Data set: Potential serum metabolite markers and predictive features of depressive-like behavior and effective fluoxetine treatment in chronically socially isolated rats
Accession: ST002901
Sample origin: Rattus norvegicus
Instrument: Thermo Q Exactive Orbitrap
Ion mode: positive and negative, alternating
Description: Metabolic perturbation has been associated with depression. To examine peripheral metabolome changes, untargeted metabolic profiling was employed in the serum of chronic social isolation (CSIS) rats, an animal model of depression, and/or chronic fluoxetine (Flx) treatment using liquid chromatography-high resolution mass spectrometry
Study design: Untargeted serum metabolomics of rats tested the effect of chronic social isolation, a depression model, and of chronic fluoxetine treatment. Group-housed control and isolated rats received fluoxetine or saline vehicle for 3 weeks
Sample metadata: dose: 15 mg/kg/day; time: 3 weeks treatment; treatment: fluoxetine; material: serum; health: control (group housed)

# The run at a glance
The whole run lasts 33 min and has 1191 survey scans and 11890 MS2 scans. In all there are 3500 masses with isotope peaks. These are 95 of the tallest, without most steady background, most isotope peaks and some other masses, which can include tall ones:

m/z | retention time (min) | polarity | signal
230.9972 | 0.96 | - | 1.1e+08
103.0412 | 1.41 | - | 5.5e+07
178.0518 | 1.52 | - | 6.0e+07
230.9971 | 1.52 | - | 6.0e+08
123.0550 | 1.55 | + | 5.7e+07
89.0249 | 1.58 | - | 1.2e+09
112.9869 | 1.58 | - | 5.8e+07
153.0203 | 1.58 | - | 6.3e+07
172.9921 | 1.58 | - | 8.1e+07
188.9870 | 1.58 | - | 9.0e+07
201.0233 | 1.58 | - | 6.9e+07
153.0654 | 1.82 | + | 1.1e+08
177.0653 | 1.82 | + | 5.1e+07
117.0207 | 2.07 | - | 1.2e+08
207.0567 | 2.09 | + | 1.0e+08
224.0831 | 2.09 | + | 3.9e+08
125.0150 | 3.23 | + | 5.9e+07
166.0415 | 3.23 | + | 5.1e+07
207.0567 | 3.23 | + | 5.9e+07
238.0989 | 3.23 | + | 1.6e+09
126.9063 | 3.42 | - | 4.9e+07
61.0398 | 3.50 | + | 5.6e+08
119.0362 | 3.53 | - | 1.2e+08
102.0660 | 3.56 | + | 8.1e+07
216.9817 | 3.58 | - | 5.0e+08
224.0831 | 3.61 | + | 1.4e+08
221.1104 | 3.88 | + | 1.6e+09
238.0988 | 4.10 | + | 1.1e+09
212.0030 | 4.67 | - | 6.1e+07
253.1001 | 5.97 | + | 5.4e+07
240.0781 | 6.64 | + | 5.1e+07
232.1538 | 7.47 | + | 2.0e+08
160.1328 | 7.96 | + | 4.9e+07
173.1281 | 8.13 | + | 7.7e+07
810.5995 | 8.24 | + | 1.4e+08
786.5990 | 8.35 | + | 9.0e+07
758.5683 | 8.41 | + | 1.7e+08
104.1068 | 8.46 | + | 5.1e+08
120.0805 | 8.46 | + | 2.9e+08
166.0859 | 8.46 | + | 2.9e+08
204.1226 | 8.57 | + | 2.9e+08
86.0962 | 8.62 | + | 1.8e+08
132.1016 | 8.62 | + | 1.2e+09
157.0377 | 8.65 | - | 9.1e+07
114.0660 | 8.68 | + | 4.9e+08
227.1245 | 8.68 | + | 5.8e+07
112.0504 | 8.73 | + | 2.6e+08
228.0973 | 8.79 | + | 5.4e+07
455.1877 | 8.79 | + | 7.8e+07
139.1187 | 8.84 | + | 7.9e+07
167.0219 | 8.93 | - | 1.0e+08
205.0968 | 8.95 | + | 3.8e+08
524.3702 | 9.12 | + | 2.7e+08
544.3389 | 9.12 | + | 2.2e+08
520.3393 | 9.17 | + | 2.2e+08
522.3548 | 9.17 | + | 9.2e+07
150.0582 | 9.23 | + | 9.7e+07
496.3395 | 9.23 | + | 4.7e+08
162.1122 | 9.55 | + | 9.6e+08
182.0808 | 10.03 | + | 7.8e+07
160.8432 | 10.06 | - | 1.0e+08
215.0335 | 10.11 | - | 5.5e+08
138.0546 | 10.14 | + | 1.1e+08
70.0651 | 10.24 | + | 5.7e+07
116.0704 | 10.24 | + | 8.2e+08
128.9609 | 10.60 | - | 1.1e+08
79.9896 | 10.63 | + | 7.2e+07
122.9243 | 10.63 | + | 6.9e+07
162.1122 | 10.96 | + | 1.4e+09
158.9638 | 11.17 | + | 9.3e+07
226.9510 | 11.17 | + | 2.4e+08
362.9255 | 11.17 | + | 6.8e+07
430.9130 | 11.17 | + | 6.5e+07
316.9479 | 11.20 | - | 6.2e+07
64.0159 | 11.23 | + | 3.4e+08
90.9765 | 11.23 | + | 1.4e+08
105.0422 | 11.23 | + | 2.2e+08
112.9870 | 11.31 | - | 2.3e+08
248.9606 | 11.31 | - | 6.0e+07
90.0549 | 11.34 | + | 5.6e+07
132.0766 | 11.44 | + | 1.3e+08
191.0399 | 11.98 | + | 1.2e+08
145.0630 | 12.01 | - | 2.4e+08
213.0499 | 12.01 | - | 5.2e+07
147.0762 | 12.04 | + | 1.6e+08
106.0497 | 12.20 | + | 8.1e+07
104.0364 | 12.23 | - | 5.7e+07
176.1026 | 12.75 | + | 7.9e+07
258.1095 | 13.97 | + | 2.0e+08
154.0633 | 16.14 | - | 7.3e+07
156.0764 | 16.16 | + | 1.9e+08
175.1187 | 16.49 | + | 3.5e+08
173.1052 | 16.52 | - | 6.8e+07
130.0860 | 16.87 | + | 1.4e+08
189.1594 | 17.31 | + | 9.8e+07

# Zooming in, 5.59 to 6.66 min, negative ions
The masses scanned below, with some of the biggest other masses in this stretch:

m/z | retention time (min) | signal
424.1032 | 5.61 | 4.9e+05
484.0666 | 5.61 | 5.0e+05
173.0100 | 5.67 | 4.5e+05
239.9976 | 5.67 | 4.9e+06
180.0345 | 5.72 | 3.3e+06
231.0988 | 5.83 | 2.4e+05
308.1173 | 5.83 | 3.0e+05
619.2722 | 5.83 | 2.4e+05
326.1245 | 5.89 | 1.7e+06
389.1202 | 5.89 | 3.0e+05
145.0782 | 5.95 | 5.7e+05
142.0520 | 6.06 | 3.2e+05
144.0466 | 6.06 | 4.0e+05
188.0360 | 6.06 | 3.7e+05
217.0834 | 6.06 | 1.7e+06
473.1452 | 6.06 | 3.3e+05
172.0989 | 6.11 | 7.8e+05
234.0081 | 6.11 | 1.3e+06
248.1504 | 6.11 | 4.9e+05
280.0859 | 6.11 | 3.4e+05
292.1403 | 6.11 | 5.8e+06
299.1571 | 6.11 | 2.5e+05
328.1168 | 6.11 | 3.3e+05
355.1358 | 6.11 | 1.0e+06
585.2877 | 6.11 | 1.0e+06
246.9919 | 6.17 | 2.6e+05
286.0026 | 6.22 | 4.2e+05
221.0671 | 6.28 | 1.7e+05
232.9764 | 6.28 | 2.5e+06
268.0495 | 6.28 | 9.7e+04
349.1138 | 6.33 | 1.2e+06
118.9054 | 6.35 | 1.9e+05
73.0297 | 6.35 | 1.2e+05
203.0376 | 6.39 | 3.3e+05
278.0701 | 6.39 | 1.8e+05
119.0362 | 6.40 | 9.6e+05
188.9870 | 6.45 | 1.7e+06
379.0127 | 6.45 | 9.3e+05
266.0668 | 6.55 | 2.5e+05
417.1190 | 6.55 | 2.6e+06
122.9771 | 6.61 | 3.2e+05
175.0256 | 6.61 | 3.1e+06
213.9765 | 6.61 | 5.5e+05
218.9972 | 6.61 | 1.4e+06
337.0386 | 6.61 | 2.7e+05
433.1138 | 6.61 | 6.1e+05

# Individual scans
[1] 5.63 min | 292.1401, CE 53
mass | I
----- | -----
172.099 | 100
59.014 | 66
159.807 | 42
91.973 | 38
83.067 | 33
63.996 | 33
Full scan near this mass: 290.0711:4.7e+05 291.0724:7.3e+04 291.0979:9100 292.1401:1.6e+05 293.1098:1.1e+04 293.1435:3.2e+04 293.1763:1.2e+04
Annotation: Best ion formula, uncertain: C12H22NO7-. A better scan would help confirm this. (p = 0.82).
Annotated peaks:
  172.099 = C8H14NO3-
  63.996 = C4O-•
  59.014 = C2H3O2-

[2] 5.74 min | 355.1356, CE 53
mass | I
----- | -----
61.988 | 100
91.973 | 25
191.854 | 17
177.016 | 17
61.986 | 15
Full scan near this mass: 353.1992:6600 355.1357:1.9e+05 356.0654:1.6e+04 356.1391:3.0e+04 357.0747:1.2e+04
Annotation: Elutes with scan 1, and together they fit one molecule, C12H23NO7, as [M-H]- there and [M+NO3]- here. Going by this scan only: Candidate ion formulas, none certain: C13H27N2O5S2-, score 0.21.

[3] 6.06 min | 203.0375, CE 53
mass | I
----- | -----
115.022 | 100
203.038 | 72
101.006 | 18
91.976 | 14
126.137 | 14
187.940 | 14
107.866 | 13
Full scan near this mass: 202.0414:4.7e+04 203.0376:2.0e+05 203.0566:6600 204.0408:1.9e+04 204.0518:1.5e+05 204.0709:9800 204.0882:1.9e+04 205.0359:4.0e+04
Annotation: Candidate ion formulas, none certain: C8H11O4S-, score 0.18.

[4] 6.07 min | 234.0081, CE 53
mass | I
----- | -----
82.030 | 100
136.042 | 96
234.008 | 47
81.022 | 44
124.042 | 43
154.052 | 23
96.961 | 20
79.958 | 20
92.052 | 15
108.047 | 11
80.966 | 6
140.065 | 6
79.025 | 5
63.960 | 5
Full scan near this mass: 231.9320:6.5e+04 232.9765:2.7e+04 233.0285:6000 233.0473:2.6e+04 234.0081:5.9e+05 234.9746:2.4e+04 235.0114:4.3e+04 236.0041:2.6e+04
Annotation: Best ion formula, uncertain: C7H8NO6S-. (p = 0.77).
Annotated peaks:
  234.008 = C7H8NO6S- (precursor)
  154.052 = C7H8NO3- (loss of SO3)
  136.042 = C7H6NO2- (loss of H2O4S)
  124.042 = C6H6NO2-
  96.961 = HO4S-
  92.052 = C6H6N-
  82.030 = C4H4NO-
  81.022 = C4H3NO-•
  80.966 = HO3S-

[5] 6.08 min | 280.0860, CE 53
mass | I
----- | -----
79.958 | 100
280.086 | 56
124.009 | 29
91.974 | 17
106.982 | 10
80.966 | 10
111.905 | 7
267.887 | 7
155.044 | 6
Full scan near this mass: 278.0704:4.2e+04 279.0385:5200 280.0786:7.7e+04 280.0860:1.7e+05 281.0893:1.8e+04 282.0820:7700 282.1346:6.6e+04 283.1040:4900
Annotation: Probably not a sample metabolite as such: calcium adduct ion, CaC12H18NO4-. (p = 0.57)

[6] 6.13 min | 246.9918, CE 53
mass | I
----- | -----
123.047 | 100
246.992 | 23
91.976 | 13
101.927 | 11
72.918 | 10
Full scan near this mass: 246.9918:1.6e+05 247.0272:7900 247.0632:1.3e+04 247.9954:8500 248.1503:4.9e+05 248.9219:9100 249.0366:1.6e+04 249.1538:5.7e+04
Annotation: Ion formula C8H7O7S-; adduct and structure open. A better scan would help confirm this. Some main peaks are unassigned, so the spectrum may be mixed.

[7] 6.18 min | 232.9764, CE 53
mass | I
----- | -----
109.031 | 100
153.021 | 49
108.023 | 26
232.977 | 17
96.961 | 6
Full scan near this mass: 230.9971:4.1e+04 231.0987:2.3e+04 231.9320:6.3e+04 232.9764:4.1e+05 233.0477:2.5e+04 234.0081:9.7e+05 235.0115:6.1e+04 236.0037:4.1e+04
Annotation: Ion formula C7H5O7S-; adduct and structure open. (p = 0.96). Class: Organic sulfuric acids and derivatives.
Annotated peaks:
  232.977 = C7H5O7S- (precursor)
  153.021 = C7H5O4- (loss of SO3)
  109.031 = C6H5O2-
  96.961 = HO4S-

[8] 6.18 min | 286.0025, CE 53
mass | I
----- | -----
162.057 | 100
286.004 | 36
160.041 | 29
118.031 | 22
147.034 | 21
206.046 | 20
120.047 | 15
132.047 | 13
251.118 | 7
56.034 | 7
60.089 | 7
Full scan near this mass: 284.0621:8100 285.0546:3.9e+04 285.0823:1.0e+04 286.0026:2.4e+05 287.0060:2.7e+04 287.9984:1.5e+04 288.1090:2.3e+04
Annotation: C10H8NO7S-; most likely C10H9NO7S as [M-H]-. No structure assigned. (p = 0.72).
Candidates for C10H9NO7S [M-H]-, with the chance of each:
  O=C(O)CC1C(=O)Nc2ccc(OS(=O)(=O)O)cc21 (in silico), p=14%
  other, p=86%
Annotated peaks:
  286.004 = C10H8NO7S- (precursor)
  206.046 = C10H8NO4- (loss of SO3)
  162.057 = C9H8NO2-
  160.041 = C9H6NO2-
  147.034 = C8H5NO2-•
  132.047 = C8H6NO-

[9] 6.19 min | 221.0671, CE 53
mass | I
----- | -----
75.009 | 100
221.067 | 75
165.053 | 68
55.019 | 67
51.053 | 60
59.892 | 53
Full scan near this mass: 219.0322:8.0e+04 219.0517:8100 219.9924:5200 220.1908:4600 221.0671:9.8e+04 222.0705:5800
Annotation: Best ion formula, uncertain: C8H13O7-. A better scan would help confirm this.

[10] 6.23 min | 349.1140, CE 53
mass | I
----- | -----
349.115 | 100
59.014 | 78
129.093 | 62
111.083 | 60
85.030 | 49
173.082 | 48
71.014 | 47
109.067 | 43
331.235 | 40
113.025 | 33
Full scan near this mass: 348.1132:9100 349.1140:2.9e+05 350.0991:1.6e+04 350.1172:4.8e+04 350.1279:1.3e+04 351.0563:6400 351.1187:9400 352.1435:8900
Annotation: Best ion formula, uncertain: C14H21O10-. (p = 0.65).
Candidates for C14H22O10 [M-H]-, with the chance of each:
  O=C(O)CCCCCCC(=O)OC1OC(C(=O)O)C(O)C(O)C1O (in silico), p=13%
  other, p=87%
Annotated peaks:
  349.115 = C14H21O10- (precursor)
  173.082 = C8H13O4-
  129.093 = C7H13O2-
  113.025 = C5H5O3-
  85.030 = C4H5O2-
  71.014 = C3H3O2-
  59.014 = C2H3O2-

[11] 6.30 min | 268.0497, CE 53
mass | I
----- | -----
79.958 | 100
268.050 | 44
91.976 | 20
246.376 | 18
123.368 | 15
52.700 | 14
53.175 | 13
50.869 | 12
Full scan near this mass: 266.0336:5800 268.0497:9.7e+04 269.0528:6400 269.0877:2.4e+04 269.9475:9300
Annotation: Likely inorganic or metal-containing ion. (p = 0.80)

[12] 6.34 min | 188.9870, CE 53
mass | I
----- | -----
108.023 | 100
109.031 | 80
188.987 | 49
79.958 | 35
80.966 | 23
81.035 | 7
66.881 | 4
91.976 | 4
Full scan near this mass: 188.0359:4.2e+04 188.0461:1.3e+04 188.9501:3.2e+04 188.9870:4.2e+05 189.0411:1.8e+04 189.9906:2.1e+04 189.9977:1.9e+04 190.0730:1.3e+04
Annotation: Ion formula C6H5O5S-; adduct and structure open. (p = 0.92). Class: Benzene and substituted derivatives.
Annotated peaks:
  188.987 = C6H5O5S- (precursor)
  108.023 = C6H4O2-•
  81.035 = C5H5O-
  80.966 = HO3S-

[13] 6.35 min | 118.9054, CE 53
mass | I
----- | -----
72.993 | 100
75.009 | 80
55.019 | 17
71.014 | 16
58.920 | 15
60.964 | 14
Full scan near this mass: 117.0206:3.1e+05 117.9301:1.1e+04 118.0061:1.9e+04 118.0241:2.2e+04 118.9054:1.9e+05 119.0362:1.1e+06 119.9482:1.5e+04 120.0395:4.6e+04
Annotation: No annotation. The spectrum may be mixed.

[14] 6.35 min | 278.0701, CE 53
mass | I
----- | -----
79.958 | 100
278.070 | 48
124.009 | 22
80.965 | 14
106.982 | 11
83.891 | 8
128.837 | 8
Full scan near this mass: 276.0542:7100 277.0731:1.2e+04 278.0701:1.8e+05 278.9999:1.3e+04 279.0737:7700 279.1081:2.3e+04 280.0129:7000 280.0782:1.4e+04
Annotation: Best ion formula, uncertain: C10H16NO6S-. (p = 0.64).
Annotated peaks:
  278.070 = C10H16NO6S- (precursor)
  124.009 = C2H6NO3S-
  106.982 = C2H3O3S-
  80.965 = HO3S-

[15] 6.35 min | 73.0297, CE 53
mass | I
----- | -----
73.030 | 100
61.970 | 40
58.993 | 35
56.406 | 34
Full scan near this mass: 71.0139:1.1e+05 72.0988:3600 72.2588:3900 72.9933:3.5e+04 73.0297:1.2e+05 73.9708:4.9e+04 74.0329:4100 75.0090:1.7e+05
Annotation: Best ion formula, uncertain: C3H5O2-. Possibly formed in the source. Some main peaks are unassigned, so the spectrum may be mixed.

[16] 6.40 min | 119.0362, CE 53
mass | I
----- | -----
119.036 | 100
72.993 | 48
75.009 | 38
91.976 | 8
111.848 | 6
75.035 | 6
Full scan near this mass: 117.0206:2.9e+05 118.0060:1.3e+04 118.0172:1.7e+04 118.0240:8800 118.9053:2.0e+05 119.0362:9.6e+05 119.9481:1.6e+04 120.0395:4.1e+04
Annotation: Unknown.

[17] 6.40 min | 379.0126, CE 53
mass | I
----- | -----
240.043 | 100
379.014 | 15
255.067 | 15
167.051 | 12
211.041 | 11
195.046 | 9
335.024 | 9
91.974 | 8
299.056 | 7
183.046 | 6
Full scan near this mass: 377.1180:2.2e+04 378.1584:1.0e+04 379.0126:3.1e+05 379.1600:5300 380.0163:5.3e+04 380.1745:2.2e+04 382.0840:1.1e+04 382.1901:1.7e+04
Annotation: C16H11O9S-; most likely C16H12O9S as [M-H]-. No structure assigned. (p = 0.79).
Annotated peaks:
  379.014 = C16H11O9S- (precursor)
  335.024 = C15H11O7S- (loss of CO2)
  299.056 = C16H11O6- (loss of SO3)
  255.067 = C15H11O4-
  240.043 = C14H8O4-•
  211.041 = C13H7O3-
  195.046 = C13H7O2-
  183.046 = C12H7O2-
  167.051 = C12H7O-

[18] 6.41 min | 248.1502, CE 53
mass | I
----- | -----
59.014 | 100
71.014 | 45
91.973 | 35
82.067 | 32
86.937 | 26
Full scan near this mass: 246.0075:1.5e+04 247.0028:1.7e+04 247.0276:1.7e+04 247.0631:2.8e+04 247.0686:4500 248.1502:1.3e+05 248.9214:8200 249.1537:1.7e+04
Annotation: Best ion formula, uncertain: C11H22NO5-. (p = 0.81).
Candidates for C11H23NO5 [M-H]-, with the chance of each:
  2-(6-aminohexoxy)-5-(hydroxymethyl)oxolane-3,4-diol, NCCCCCCOC1OC(CO)C(O)C1O, p=12%
  other, p=88%
Annotated peaks:
  82.067 = C5H8N-
  71.014 = C3H3O2-
  59.014 = C2H3O2-

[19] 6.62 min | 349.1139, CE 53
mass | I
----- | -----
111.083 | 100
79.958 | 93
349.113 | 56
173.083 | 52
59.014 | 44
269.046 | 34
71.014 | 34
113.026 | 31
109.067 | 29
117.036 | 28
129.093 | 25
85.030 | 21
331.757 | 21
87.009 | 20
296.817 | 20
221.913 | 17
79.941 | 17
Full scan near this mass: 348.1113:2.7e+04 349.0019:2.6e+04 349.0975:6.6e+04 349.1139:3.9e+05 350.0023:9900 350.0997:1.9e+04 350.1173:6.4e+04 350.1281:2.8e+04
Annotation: Best ion formula, uncertain: C14H21O10-. (p = 0.65).
Candidates for C14H22O10 [M-H]-, with the chance of each:
  O=C(O)CCCCCCC(=O)OC1OC(C(=O)O)C(O)C(O)C1O (in silico), p=13%
  other, p=87%
Annotated peaks:
  349.113 = C14H21O10- (precursor)
  173.083 = C8H13O4-
  129.093 = C7H13O2-
  117.036 = C8H5O-
  113.026 = C5H5O3-
  111.083 = C7H11O-
  109.067 = C7H9O-
  87.009 = C3H3O3-
  85.030 = C4H5O2-
  71.014 = C3H3O2-
  59.014 = C2H3O2-

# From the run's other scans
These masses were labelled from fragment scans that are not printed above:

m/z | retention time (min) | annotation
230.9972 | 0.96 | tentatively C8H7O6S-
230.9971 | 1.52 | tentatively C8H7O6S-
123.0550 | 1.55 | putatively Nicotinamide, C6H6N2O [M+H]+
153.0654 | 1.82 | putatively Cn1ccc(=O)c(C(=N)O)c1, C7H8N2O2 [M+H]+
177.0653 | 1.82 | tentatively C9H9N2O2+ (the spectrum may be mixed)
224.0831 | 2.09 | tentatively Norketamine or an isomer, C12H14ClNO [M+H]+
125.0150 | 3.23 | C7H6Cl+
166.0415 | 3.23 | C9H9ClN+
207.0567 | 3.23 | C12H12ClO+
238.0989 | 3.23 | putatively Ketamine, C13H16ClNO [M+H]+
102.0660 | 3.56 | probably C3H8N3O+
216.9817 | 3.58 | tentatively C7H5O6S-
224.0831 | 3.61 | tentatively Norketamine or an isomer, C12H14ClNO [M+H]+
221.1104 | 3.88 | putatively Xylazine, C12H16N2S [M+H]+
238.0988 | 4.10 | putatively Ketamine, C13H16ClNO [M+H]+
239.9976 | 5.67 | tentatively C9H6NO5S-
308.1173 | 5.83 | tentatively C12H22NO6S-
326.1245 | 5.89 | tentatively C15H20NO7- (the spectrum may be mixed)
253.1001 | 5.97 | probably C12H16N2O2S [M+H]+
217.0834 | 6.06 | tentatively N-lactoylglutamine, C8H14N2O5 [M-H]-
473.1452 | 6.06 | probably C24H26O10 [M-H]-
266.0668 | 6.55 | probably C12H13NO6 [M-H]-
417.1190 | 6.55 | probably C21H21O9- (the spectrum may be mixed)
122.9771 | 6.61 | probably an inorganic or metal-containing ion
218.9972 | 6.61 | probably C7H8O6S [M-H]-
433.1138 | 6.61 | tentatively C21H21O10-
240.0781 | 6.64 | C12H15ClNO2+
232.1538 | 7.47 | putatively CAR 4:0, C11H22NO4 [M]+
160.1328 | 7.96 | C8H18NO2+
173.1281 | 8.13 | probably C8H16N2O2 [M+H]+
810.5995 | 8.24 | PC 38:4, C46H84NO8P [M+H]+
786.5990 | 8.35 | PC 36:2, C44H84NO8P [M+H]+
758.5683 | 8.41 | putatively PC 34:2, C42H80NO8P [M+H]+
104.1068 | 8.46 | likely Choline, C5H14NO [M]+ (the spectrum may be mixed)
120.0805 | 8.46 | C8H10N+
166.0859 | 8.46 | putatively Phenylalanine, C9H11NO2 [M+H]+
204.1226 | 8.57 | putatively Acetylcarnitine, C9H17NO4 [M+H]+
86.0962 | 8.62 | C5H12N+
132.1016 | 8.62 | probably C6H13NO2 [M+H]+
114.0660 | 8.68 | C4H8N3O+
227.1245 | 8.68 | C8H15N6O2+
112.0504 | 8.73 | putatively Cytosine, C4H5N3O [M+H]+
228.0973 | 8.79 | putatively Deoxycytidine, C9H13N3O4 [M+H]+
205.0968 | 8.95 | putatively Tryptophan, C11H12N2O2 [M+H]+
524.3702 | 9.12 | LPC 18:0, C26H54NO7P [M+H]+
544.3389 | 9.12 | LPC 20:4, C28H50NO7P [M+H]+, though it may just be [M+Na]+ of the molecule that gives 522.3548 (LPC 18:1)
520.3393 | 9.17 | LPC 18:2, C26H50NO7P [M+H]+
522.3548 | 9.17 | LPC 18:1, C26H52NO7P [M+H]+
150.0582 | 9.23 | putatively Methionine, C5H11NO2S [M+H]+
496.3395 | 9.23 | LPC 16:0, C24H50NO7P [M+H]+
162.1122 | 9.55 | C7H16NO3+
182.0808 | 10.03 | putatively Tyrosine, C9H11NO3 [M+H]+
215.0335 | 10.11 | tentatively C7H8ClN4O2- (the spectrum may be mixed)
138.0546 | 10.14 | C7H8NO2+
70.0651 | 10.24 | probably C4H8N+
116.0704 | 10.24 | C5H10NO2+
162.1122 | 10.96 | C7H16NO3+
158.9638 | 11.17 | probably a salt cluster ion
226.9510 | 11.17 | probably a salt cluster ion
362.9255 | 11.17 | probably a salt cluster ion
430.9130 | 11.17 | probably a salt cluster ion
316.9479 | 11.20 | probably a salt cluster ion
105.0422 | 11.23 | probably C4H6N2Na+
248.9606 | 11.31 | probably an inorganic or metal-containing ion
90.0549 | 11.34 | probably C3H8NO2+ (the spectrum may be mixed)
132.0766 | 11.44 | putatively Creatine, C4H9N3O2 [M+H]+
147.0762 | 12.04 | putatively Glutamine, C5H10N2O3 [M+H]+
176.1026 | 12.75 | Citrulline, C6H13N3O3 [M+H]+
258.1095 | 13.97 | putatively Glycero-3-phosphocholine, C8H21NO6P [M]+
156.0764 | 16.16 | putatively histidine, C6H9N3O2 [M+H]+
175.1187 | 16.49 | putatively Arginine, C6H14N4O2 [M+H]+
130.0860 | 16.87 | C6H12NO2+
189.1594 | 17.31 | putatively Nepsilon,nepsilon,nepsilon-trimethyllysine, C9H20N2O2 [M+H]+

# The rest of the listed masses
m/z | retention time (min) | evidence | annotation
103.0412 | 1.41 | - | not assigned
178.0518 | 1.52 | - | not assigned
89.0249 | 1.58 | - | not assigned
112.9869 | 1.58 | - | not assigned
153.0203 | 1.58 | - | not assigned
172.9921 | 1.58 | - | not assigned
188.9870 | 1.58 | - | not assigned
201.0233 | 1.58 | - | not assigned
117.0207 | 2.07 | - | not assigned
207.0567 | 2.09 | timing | probably [M+H-NH3]+ of the molecule that gives 224.0831 (tentatively Norketamine or an isomer)
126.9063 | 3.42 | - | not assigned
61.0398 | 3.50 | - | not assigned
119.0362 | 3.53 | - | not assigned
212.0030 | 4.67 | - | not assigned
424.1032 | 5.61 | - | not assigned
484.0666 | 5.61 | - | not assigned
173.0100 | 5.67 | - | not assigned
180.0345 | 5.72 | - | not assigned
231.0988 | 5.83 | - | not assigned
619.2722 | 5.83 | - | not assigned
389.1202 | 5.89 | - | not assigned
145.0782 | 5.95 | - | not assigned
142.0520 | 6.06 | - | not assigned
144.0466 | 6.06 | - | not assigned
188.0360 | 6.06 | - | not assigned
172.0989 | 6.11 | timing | probably an in-source fragment of the molecule that gives 292.1403 (tentatively C12H23NO7)
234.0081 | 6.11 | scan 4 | tentatively C7H8NO6S-
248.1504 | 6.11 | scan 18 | tentatively C11H22NO5-
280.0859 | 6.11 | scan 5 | probably a calcium adduct ion
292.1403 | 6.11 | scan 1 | tentatively C12H22NO7-, which with 328.1168, 355.1358, 585.2877 and 172.0989 fits [M-H]- of C12H23NO7
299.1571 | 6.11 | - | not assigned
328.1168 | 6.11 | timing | probably [M+Cl]- of the molecule that gives 292.1403 (tentatively C12H23NO7)
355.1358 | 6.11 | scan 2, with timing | probably [M+NO3]- of the molecule that gives 292.1403 (tentatively C12H23NO7)
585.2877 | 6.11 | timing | probably [2M-H]- of the molecule that gives 292.1403 (tentatively C12H23NO7)
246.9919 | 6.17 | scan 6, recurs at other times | probably C8H7O7S- (the spectrum may be mixed) (perhaps background, or a peak's tail)
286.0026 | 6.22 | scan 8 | probably C10H9NO7S [M-H]-
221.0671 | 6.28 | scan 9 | tentatively C8H13O7-
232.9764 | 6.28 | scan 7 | C7H5O7S-
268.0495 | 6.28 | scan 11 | probably an inorganic or metal-containing ion
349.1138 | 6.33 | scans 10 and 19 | tentatively C14H21O10-
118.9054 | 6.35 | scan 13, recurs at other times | not assigned (perhaps background, or a peak's tail)
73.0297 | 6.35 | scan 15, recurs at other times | tentatively C3H5O2- (the spectrum may be mixed) (perhaps background, or a peak's tail)
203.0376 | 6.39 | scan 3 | not assigned
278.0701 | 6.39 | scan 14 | tentatively C10H16NO6S-
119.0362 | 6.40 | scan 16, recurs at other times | not assigned (perhaps background, or a peak's tail)
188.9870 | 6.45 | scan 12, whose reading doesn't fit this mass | not assigned
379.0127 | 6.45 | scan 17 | probably C16H12O9S [M-H]-
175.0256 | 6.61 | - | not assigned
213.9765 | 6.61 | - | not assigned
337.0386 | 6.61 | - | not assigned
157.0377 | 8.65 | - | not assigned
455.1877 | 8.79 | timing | probably [2M+H]+ of the molecule that gives 228.0973 (putatively Deoxycytidine)
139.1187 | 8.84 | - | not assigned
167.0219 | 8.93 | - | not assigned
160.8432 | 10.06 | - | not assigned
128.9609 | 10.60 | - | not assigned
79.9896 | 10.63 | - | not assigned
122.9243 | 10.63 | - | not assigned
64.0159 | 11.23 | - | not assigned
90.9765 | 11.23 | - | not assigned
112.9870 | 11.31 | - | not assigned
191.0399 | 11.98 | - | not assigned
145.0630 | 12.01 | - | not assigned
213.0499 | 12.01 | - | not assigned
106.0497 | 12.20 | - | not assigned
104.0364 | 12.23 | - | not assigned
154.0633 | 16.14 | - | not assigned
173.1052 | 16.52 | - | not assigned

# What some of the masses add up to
- At 2.09 min, 2 masses probably come from one molecule, tentatively Norketamine or an isomer (C12H14ClNO): 224.0831 [M+H]+ and 207.0567 [M+H-NH3]+.
- At 6.11 min, 5 masses probably come from one molecule, C12H23NO7: 292.1403 [M-H]-, 328.1168 [M+Cl]-, 355.1358 [M+NO3]-, 585.2877 [2M-H]- and 172.0989 fragment.
- At 8.79 min, 2 masses probably come from one molecule, putatively Deoxycytidine (C9H13N3O4): 228.0973 [M+H]+ and 455.1877 [2M+H]+.